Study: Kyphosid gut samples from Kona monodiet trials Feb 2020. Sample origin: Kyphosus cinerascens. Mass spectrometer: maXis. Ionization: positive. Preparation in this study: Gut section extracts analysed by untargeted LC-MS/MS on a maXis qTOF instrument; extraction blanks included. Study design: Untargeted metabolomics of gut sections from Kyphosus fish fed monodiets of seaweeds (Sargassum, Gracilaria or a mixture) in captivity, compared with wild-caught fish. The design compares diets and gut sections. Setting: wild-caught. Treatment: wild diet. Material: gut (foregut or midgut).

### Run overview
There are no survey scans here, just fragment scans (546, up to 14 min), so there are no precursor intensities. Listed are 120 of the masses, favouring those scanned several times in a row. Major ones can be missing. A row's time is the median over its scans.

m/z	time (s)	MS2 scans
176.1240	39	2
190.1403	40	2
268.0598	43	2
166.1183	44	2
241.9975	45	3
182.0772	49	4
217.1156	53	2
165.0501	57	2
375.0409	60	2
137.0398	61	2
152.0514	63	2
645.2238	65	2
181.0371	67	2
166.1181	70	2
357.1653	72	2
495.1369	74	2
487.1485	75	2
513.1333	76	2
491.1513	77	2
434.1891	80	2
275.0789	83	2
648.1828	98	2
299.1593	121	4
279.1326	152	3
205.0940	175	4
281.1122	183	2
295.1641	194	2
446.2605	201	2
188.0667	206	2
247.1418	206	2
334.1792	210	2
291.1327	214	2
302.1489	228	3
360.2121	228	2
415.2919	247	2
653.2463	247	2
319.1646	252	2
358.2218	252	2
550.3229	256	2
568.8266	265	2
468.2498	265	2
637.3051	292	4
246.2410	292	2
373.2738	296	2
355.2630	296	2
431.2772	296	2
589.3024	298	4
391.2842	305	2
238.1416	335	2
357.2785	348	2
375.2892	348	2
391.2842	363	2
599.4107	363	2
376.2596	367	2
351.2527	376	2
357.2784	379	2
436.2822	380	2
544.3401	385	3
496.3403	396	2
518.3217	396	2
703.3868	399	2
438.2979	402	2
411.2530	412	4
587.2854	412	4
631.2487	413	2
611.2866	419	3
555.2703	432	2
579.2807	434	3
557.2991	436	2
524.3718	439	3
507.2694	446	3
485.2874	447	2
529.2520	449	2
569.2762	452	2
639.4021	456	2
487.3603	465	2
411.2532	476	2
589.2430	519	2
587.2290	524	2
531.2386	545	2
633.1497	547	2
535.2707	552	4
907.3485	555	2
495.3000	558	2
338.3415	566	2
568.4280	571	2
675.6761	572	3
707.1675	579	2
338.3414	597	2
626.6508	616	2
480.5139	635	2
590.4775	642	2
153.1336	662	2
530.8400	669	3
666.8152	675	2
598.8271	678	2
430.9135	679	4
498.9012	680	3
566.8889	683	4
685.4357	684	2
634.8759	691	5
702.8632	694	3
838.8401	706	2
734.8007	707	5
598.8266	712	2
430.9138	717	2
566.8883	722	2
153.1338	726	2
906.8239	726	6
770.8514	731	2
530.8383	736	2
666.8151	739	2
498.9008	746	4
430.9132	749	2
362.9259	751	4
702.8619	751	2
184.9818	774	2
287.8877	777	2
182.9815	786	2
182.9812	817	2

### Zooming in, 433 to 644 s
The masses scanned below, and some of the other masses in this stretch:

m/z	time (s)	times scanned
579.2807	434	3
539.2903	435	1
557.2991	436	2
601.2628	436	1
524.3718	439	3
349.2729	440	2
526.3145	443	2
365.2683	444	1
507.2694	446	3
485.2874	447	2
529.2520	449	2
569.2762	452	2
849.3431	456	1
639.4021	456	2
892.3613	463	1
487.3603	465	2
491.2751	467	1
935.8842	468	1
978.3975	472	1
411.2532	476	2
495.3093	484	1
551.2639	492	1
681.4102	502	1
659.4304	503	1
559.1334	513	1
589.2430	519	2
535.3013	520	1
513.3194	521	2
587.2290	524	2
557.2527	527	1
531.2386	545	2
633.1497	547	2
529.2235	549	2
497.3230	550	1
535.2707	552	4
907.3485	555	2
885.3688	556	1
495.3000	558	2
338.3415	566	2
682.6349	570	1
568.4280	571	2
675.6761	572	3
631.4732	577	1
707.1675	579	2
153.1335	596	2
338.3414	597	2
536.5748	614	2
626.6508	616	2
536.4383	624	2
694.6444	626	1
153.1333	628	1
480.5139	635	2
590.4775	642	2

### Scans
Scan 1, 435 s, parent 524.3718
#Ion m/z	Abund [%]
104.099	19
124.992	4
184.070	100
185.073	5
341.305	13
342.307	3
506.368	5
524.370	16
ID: Composition C26H55NO7P+; not identified further. This scan alone may not settle the call.

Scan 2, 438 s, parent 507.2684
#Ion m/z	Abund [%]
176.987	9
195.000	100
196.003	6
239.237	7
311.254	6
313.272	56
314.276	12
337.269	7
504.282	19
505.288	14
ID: Composition C22H45NaO9P+; not identified further.

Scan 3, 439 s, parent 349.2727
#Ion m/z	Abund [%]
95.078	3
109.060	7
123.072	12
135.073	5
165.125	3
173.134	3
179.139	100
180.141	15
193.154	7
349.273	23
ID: Composition C22H37O3+; not identified further. This scan alone may not settle the call. Some main peaks are unassigned, so the spectrum may be mixed.

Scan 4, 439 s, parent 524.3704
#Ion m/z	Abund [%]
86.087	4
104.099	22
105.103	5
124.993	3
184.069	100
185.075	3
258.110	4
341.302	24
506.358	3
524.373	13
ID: Composition C26H55NO7P+; not identified further. This scan alone may not settle the call.

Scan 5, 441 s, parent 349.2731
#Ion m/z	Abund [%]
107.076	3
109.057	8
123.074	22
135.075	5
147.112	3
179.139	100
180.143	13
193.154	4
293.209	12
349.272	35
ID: Composition C22H37O3+; not identified further. This scan alone may not settle the call. Some main peaks are unassigned, so the spectrum may be mixed.

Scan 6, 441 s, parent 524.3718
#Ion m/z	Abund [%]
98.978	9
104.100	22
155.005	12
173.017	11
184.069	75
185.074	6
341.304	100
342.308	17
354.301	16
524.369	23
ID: Composition C26H55NO7P+; not identified further. Estimated probability 0.98. Likely class: Glycerophospholipids. This scan alone may not settle the call.
Assigned peaks:
- m/z 341.304 C21H41O3+
- m/z 354.301 C21H40NO3+
- m/z 524.369 C26H55NO7P+ precursor

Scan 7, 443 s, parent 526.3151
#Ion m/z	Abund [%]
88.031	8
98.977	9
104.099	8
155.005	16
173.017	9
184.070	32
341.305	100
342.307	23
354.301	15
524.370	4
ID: A weak lead: LPS 18:0, C24H48NO9P, [M+H]+. Estimated probability 0.55.
Assigned peaks:
- m/z 341.305 C21H41O3+
- m/z 354.301 C21H40NO3+

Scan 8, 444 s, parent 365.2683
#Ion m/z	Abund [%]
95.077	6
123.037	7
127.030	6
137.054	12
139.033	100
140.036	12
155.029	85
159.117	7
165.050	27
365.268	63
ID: Composition C22H37O4+; not identified further. This scan alone may not settle the call. Some main peaks are unassigned, so the spectrum may be mixed.

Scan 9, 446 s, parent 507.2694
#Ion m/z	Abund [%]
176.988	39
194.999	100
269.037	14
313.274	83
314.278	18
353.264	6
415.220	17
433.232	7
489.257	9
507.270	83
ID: Composition C22H45NaO9P+; not identified further.

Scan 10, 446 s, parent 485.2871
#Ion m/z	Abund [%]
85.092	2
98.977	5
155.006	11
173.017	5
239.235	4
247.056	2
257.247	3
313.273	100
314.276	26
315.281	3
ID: LPG 16:0, C22H45O9P, [M+H]+ (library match). The spectrum gives chain length, not branching or attachment site. Compound class: lysophosphatidylglycerol.
Assigned peaks:
- m/z 257.247 C16H33O2+
- m/z 313.273 C19H37O3+

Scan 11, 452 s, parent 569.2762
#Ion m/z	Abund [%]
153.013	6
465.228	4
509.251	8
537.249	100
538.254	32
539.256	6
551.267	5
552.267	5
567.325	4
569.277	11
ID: Neutral losses: CH4O to 537.249.

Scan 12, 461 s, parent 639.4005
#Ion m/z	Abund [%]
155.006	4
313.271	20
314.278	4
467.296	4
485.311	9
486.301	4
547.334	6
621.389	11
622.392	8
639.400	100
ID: Composition C40H56NaO5+; not identified further. This scan alone may not settle the call.

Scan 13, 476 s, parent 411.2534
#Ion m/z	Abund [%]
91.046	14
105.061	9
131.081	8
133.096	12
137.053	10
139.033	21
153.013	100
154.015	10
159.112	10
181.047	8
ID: Composition C26H35O4+; not identified further. This scan alone may not settle the call. Some main peaks are unassigned, so the spectrum may be mixed.

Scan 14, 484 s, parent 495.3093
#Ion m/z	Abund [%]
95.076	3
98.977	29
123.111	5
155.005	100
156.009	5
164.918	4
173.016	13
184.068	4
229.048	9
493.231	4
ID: Tentative composition C24H48O8P+. Estimated probability 0.78. Likely class: Glycerophospholipids.
Assigned peaks:
- m/z 229.048 C6H14O7P+

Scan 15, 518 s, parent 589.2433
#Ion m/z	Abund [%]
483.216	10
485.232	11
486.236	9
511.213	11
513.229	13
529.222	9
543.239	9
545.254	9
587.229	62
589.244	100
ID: Tentative composition C35H33N4O5+.

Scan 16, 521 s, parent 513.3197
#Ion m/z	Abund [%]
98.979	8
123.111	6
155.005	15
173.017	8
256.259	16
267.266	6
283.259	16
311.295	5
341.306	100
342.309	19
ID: A weak lead: LPG 18:0, C24H49O9P, [M+H]+. This scan alone may not settle the call. Estimated probability 0.69.
Assigned peaks:
- m/z 311.295 C20H39O2+
- m/z 341.306 C21H41O3+

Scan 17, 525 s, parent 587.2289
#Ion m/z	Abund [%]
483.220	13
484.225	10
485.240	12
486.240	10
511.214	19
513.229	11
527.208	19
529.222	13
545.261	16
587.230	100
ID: Neutral losses: C2H4O2 to 527.208, C2H2O3 to 513.229.

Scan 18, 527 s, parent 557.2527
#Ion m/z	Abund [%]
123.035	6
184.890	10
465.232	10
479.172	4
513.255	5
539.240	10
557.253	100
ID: Tentative composition C32H38NaO7+. This scan alone may not settle the call.

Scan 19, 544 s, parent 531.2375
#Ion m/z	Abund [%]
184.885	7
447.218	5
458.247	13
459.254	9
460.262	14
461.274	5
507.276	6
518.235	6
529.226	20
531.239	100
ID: Not annotated.

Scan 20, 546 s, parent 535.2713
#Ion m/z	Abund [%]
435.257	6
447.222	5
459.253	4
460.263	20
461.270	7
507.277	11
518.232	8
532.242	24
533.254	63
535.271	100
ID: Neutral losses: CO to 507.277, C2H2O3 to 461.270.

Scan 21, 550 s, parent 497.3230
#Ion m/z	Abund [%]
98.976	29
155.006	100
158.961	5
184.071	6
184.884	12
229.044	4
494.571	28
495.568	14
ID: Tentative composition C24H50O8P+. This scan alone may not settle the call.

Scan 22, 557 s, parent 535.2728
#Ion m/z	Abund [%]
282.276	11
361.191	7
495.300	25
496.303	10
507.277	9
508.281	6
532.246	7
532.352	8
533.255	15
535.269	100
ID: Neutral losses: CO to 507.277.

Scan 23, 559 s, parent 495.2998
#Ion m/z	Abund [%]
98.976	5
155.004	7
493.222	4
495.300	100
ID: Tentative composition C33H39N2O2+. This scan alone may not settle the call.

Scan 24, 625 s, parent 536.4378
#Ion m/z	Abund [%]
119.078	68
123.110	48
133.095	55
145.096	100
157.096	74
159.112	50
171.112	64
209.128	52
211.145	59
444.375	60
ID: No confident match or formula.

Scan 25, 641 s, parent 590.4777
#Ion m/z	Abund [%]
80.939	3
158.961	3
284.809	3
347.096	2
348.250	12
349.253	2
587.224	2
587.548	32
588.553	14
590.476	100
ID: Tentative composition C34H65NNaO5+.

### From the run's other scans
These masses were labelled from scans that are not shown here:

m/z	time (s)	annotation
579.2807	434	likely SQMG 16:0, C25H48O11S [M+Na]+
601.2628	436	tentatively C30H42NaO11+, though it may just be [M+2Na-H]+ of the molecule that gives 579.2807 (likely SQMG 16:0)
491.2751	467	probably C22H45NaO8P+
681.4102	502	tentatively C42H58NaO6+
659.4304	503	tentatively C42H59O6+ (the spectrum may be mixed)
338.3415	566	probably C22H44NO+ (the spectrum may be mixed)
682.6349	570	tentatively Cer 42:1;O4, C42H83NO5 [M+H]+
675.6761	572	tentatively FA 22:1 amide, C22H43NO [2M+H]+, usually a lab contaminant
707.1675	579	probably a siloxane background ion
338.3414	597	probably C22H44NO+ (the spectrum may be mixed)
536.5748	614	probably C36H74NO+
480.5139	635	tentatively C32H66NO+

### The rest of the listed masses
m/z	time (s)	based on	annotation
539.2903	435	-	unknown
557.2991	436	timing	probably [M+H]+ of the molecule that gives 579.2807 (likely SQMG 16:0)
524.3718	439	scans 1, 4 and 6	probably C26H55NO7P+
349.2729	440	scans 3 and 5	probably C22H37O3+ (the spectrum may be mixed)
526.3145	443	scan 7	tentatively LPS 18:0, C24H48NO9P [M+H]+
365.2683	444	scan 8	probably C22H37O4+ (the spectrum may be mixed)
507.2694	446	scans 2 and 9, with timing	probably [M+Na]+ of the molecule that gives 485.2874 (putatively LPG 16:0)
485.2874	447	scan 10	putatively LPG 16:0, C22H45O9P [M+H]+
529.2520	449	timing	probably [M+2Na-H]+ of the molecule that gives 485.2874 (putatively LPG 16:0)
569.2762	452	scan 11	unknown
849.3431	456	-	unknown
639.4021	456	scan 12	probably C40H56NaO5+
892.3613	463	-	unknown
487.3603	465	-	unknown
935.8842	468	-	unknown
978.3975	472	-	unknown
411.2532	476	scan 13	probably C26H35O4+ (the spectrum may be mixed)
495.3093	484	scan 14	tentatively C24H48O8P+
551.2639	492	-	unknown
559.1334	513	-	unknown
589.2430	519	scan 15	tentatively C35H33N4O5+
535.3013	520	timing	probably [M+Na]+ of the molecule that gives 513.3194 (tentatively LPG 18:0)
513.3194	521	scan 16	tentatively LPG 18:0, C24H49O9P [M+H]+
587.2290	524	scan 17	unknown
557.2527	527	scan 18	tentatively C32H38NaO7+
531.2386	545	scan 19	unknown
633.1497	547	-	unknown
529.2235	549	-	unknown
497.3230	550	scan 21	tentatively C24H50O8P+
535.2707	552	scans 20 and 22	unknown
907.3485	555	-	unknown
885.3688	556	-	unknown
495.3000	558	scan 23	tentatively C33H39N2O2+
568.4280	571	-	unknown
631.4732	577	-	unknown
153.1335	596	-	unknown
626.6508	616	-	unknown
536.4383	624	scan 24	unknown
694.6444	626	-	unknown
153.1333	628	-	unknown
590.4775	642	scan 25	tentatively C34H65NNaO5+

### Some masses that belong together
- At 434 s, 2 masses probably come from one molecule, likely SQMG 16:0 (C25H48O11S): 579.2807 [M+Na]+ and 557.2991 [M+H]+.
- At 447 s, 3 masses probably come from one molecule, putatively LPG 16:0 (C22H45O9P): 485.2874 [M+H]+, 507.2694 [M+Na]+ and 529.2520 [M+2Na-H]+.
- At 521 s, 2 masses probably come from one molecule, tentatively LPG 18:0 (C24H49O9P): 513.3194 [M+H]+ and 535.3013 [M+Na]+.